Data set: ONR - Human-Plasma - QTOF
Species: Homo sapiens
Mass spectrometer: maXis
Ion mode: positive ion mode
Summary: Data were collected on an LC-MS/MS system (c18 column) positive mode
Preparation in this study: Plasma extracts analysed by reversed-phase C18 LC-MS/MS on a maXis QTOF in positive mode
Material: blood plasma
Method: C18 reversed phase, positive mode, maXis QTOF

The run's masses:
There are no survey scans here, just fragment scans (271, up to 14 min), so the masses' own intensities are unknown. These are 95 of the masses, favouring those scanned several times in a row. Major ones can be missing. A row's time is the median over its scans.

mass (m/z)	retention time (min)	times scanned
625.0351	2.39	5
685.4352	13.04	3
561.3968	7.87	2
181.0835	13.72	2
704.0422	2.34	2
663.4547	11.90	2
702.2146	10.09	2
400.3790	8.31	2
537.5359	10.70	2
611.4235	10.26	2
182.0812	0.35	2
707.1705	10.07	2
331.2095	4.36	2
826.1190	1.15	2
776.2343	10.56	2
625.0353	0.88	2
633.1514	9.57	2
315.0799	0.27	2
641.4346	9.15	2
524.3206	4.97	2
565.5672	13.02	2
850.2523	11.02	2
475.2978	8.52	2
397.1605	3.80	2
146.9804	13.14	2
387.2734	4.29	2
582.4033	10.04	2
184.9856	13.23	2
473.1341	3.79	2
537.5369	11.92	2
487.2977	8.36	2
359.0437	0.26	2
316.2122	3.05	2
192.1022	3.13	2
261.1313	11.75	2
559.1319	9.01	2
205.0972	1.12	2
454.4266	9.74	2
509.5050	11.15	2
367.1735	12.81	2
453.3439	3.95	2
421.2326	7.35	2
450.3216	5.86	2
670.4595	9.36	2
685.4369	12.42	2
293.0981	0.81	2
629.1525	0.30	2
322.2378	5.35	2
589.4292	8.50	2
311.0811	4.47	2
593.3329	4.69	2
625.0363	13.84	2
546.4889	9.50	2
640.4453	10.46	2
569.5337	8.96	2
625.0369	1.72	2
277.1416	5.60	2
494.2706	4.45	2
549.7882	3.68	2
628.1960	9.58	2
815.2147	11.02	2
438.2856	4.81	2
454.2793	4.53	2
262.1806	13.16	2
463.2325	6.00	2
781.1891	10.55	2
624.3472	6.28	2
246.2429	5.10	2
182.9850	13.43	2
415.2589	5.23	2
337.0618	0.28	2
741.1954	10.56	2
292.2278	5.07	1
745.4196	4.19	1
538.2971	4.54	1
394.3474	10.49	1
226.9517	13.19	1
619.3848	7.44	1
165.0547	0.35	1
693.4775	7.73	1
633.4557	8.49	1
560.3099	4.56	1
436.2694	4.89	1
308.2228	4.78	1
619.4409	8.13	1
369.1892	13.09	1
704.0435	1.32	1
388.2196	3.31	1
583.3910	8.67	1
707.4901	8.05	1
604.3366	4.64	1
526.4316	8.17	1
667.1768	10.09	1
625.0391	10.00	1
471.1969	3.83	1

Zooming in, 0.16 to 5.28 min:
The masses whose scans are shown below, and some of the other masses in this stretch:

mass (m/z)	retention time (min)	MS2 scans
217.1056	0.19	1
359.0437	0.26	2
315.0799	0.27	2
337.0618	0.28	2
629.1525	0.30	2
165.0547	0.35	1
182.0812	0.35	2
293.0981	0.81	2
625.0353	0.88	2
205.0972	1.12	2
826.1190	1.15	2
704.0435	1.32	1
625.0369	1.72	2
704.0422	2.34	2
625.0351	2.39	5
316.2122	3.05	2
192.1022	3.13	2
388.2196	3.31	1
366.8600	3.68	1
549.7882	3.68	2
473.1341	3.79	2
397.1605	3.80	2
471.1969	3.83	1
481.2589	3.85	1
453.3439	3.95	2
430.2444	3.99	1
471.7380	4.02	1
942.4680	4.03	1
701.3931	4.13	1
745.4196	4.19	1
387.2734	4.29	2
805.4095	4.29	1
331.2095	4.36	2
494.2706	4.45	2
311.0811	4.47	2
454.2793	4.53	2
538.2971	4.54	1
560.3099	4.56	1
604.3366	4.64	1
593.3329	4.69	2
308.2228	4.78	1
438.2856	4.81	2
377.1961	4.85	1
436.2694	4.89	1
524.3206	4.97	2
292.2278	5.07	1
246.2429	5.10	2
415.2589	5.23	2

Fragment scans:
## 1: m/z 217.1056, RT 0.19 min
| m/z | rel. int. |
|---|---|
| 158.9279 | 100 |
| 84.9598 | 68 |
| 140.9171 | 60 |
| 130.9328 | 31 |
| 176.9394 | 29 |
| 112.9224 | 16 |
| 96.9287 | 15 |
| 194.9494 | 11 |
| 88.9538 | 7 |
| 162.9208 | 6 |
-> Reads as inorganic or metal-containing ion.

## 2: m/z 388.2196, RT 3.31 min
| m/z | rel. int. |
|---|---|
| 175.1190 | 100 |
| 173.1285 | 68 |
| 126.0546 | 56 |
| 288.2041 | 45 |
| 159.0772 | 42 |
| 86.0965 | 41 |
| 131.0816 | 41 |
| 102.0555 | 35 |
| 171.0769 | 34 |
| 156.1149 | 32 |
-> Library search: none. No confident formula. Small ions: 173.1285 C8H17N2O2+, 171.0769 C7H11N2O3+, 131.0816 C5H11N2O2+, 126.0546 C6H8NO2+, 102.0555 C4H8NO2+, 86.0965 C5H12N+. Commonly read as 86.0965 (leucine or isoleucine immonium), though other structures fit.

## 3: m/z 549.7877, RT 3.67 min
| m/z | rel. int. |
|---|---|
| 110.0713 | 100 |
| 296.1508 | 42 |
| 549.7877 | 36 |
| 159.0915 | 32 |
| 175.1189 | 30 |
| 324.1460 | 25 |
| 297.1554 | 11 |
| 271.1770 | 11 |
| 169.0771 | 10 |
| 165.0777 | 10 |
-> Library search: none. No confident formula. Small ions: 159.0915 C10H11N2+, 110.0713 C5H8N3+. Commonly read as 159.0915 (tryptophan immonium), 110.0713 (histidine immonium), though other structures fit.

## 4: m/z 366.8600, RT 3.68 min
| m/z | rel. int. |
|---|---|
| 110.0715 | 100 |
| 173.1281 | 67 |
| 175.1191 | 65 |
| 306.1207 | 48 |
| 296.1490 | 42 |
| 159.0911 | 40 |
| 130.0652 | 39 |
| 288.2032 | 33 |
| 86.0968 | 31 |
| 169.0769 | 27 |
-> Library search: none. No confident formula. Small ions: 130.0652 C9H8N+, 110.0715 C5H8N3+, 86.0968 C5H12N+. Commonly read as 130.0652 (indole methylene), 110.0715 (histidine immonium), 86.0968 (leucine or isoleucine immonium), though other structures fit.

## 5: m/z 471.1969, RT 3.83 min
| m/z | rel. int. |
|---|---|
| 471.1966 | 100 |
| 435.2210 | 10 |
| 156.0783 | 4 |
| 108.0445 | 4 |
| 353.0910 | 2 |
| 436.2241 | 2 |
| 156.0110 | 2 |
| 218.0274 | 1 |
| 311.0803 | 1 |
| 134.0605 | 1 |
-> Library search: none. No confident formula. Precursor loses HCl to 435.2210. Small ions: 108.0445 C6H6NO+.

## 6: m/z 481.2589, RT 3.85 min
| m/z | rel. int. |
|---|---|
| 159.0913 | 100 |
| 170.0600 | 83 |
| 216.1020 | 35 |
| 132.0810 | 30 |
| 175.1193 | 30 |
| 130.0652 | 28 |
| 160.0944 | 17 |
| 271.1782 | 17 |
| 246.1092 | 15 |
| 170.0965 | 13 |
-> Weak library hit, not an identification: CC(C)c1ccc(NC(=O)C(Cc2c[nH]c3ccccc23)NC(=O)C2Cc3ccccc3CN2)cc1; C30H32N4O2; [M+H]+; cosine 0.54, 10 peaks. No confident formula. Small ions: 170.0965 C12H12N+, 159.0913 C10H11N2+, 132.0810 C9H10N+, 130.0652 C9H8N+. Commonly read as 159.0913 (tryptophan immonium), 130.0652 (indole methylene), though other structures fit.

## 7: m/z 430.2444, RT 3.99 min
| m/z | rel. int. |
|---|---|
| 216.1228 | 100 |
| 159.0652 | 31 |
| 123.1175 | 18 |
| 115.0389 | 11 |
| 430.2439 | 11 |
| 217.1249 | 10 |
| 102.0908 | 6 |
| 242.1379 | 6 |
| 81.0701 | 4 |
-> Likely COC(=O)CCC(=O)OCCN1C(C)(C)CC(OC(=O)CCC(=O)OC)CC1(C)C (C21H35NO8, [M+H]+). Likely class: Carboxylic acids and derivatives.
Possible structures for C21H35NO8 [M+H]+ (probability):
- COC(=O)CCC(=O)OCCN1C(C)(C)CC(OC(=O)CCC(=O)OC)CC1(C)C, p=0.78
- something else, p=0.22
Peaks:
- m/z 81.0701 C6H9+
- m/z 102.0908 C5H12NO+
- m/z 115.0389 C5H7O3+
- m/z 123.1175 C9H15+
- m/z 159.0652 C7H11O4+
- m/z 216.1228 C10H18NO4+
- m/z 242.1379 C12H20NO4+
- m/z 430.2439 C21H36NO8+ precursor

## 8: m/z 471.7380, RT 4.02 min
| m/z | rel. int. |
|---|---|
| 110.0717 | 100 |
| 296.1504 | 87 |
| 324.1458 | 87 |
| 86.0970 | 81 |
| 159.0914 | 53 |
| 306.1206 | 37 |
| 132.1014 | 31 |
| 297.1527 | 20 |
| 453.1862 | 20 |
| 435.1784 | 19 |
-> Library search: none. No confident formula. Small ions: 159.0914 C10H11N2+, 110.0717 C5H8N3+, 86.0970 C5H12N+. Commonly read as 159.0914 (tryptophan immonium), 110.0717 (histidine immonium), 86.0970 (leucine or isoleucine immonium), though other structures fit.

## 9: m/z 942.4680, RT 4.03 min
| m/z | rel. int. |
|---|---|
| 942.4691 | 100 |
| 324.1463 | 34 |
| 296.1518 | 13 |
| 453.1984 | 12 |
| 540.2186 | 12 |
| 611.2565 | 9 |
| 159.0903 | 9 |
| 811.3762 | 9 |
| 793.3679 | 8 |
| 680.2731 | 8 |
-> Likely CC(C)CC(NC(=O)C(CC(C)C)NC(=O)C(CO)NC(=O)C(C)NC(=O)C(CO)NC(=O)C(CCC(=O)O)NC(=O)C(Cc1c[nH]c2ccccc12)NC(=O)C(N)Cc1cnc[nH]1)C(=O)O or a close isomer (C43H63N11O13, [M+H]+). Likely class: Polypeptides.
Peaks:
- m/z 324.1463 C17H18N5O2+
- m/z 540.2186 C24H34N3O11+
- m/z 680.2731 C26H38N11O11+
- m/z 942.4691 C43H64N11O13+ precursor

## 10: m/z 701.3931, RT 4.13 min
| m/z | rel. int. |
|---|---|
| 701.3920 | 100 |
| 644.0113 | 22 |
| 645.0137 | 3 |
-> Ion formula probably C30H62NaO16+. Another ion of the same compound would help confirm this.

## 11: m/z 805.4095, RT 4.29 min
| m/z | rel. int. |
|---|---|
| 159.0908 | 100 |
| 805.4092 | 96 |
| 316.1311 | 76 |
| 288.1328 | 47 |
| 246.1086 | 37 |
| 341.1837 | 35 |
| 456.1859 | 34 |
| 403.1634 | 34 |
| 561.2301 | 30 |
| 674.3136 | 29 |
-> Tentatively CC(C)CC(NC(=O)C(C)NC(=O)C(CO)NC(=O)C(CC(C)C)NC(=O)C(Cc1c[nH]c2ccccc12)NC(=O)C(CCC(=O)O)NC(=O)C(N)CO)C(=O)O or a related isomer (C37H56N8O12, [M+H]+).
Peaks:
- m/z 159.0908 C10H11N2+
- m/z 246.1086 C9H16N3O5+
- m/z 316.1311 C17H14N7+
- m/z 341.1837 C16H21N8O+
- m/z 403.1634 C20H19N8O2+
- m/z 456.1859 C21H30NO10+
- m/z 561.2301 C25H33N6O9+
- m/z 674.3136 C31H44N7O10+
- m/z 805.4092 C37H57N8O12+ precursor

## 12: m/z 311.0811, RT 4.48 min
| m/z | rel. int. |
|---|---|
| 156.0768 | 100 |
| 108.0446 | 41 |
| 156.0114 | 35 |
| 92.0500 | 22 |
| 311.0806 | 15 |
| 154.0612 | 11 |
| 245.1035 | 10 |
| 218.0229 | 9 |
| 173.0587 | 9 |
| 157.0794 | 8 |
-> Likely Sulfadimethoxine, COc1cc(NS(=O)(=O)c2ccc(N)cc2)nc(OC)n1 (C12H14N4O4S, [M+H]+). Likely class: Benzene and substituted derivatives.
Possible structures for C12H14N4O4S [M+H]+ (probability):
- Sulfadimethoxine, COc1cc(NS(=O)(=O)c2ccc(N)cc2)nc(OC)n1, p=0.79
- sulphamoprine, COc1cc(OC)nc(NS(=O)(=O)c2ccc(N)cc2)n1, p=0.09
- Sulfadoxine, COc1ncnc(NS(=O)(=O)c2ccc(N)cc2)c1OC, p=0.05
- something else, p=0.07
Peaks:
- m/z 92.0500 C6H6N+
- m/z 108.0446 C6H6NO+
- m/z 154.0612 C6H8N3O2+
- m/z 156.0114 C6H6NO2S+
- m/z 156.0768 C6H10N3O2+
- m/z 218.0229 C6H8N3O4S+
- m/z 245.1035 C12H13N4O2+
- m/z 311.0806 C12H15N4O4S+ precursor

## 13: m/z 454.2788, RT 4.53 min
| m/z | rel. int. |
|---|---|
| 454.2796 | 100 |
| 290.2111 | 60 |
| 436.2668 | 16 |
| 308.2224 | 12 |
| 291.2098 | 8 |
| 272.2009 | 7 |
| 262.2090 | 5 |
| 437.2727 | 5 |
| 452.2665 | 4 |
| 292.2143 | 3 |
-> C24H40NO7+; most likely C24H39NO7 as [M+H]+. No structure assigned.
Peaks:
- m/z 272.2009 C18H26NO+
- m/z 290.2111 C18H28NO2+
- m/z 308.2224 C18H30NO3+
- m/z 454.2796 C24H40NO7+ precursor

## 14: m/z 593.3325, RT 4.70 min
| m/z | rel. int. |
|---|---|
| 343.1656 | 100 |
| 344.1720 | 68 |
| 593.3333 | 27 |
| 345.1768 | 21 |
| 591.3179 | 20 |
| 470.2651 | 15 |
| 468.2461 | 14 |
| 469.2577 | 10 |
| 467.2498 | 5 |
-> C33H45N4O6+; most likely C33H44N4O6 as [M+H]+. No structure assigned.

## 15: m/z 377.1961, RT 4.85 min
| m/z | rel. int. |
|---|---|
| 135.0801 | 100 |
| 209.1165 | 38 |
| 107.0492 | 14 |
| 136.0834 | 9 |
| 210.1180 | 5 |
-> Likely Bisphenol A bis(2,3-dihydroxypropyl) ether, CC(C)(c1ccc(OCC(O)CO)cc1)c1ccc(OCC(O)CO)cc1 (C21H28O6, [M+H]+).
Possible structures for C21H28O6 [M+H]+ (probability):
- Bisphenol A bis(2,3-dihydroxypropyl) ether, CC(C)(c1ccc(OCC(O)CO)cc1)c1ccc(OCC(O)CO)cc1, p=0.85
- something else, p=0.15
Peaks:
- m/z 107.0492 C7H7O+
- m/z 135.0801 C9H11O+
- m/z 209.1165 C12H17O3+

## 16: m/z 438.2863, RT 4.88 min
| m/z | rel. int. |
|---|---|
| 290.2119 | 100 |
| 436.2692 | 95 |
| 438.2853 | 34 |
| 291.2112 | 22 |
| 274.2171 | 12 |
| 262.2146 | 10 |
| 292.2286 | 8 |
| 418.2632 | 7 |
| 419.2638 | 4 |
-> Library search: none. Ranked ion formulas (unconfirmed): C24H40NO6+, score 0.13.

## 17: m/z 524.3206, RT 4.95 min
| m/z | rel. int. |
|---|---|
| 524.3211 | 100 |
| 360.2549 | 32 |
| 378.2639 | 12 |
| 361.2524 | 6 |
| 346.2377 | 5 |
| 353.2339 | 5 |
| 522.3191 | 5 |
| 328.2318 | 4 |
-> Ion formula probably C28H46NO8+.

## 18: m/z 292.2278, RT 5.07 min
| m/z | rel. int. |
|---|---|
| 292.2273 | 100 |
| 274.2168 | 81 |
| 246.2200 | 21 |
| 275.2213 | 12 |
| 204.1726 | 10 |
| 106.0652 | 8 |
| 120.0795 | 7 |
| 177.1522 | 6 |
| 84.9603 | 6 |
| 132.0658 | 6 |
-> C18H30NO2+; most likely C18H29NO2 as [M+H]+. No structure assigned. A better scan would help confirm this.
Peaks:
- m/z 106.0652 C7H8N+
- m/z 274.2168 C18H28NO+
- m/z 292.2273 C18H30NO2+ precursor

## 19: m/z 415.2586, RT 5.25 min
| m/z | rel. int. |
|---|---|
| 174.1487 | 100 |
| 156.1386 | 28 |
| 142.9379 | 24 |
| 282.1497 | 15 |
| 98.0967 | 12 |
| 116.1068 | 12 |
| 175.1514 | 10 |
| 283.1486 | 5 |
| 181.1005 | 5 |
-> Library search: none. Ranked ion formulas (unconfirmed): C24H35N2O4+, score 0.21. Small ions: 174.1487 C9H20NO2+, 156.1386 C9H18NO+, 116.1068 C6H14NO+, 98.0967 C6H12N+.

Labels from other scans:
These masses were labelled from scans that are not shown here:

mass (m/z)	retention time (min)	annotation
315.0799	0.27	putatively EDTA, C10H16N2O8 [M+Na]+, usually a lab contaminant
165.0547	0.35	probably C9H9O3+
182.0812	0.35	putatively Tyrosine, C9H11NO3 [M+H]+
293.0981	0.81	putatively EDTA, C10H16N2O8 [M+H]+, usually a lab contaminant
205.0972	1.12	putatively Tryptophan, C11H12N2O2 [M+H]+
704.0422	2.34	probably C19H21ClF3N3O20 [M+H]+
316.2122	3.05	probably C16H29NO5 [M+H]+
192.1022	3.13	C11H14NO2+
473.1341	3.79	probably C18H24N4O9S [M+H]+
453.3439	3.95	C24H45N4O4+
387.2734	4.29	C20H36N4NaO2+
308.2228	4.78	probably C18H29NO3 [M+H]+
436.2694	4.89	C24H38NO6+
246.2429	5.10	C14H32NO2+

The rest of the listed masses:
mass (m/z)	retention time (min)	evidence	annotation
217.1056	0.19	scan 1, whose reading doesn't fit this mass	unassigned
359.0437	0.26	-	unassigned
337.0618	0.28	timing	probably [M+2Na-H]+ of the molecule that gives 315.0799 (putatively EDTA), usually a lab contaminant
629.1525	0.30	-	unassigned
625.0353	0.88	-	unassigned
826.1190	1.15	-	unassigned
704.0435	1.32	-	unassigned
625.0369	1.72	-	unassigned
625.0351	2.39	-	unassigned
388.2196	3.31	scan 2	unassigned
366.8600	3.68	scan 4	unassigned
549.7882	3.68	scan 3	unassigned
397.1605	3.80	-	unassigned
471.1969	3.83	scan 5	unassigned
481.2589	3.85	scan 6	unassigned
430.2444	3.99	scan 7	likely COC(=O)CCC(=O)OCCN1C(C)(C)CC(OC(=O)CCC(=O)OC)CC1(C)C, C21H35NO8 [M+H]+, usually a lab contaminant
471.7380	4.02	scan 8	unassigned
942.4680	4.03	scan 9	likely CC(C)CC(NC(=O)C(CC(C)C)NC(=O)C(CO)NC(=O)C(C)NC(=O)C(CO)NC(=O)C(CCC(=O)O)NC(=O)C(Cc1c[nH]c2ccccc12)NC(=O)C(N)Cc1cnc[nH]1)C(=O)O or an isomer, C43H63N11O13 [M+H]+
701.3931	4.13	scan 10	tentatively C30H62NaO16+
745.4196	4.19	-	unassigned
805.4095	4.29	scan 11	tentatively CC(C)CC(NC(=O)C(C)NC(=O)C(CO)NC(=O)C(CC(C)C)NC(=O)C(Cc1c[nH]c2ccccc12)NC(=O)C(CCC(=O)O)NC(=O)C(N)CO)C(=O)O or an isomer, C37H56N8O12 [M+H]+
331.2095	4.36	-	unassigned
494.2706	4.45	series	probably an ethoxylated polymer, in a series 44.026 Da apart in neutral mass
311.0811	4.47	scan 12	likely Sulfadimethoxine, C12H14N4O4S [M+H]+, often an added standard
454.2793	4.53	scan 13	probably C24H39NO7 [M+H]+
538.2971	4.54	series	probably an ethoxylated polymer, in a series 44.026 Da apart in neutral mass
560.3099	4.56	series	probably an ethoxylated polymer, in a series 44.026 Da apart in neutral mass
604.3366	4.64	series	probably an ethoxylated polymer, in a series 44.026 Da apart in neutral mass
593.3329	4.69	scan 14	probably C33H44N4O6 [M+H]+
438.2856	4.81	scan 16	unassigned
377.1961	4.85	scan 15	likely Bisphenol A bis(2,3-dihydroxypropyl) ether, C21H28O6 [M+H]+, usually a lab contaminant
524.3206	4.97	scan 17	tentatively C28H46NO8+
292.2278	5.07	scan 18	probably C18H29NO2 [M+H]+
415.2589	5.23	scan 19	unassigned

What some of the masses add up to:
- At 0.27 min, 2 masses probably come from one molecule, putatively EDTA (C10H16N2O8), usually a lab contaminant: 315.0799 [M+Na]+ and 337.0618 [M+2Na-H]+.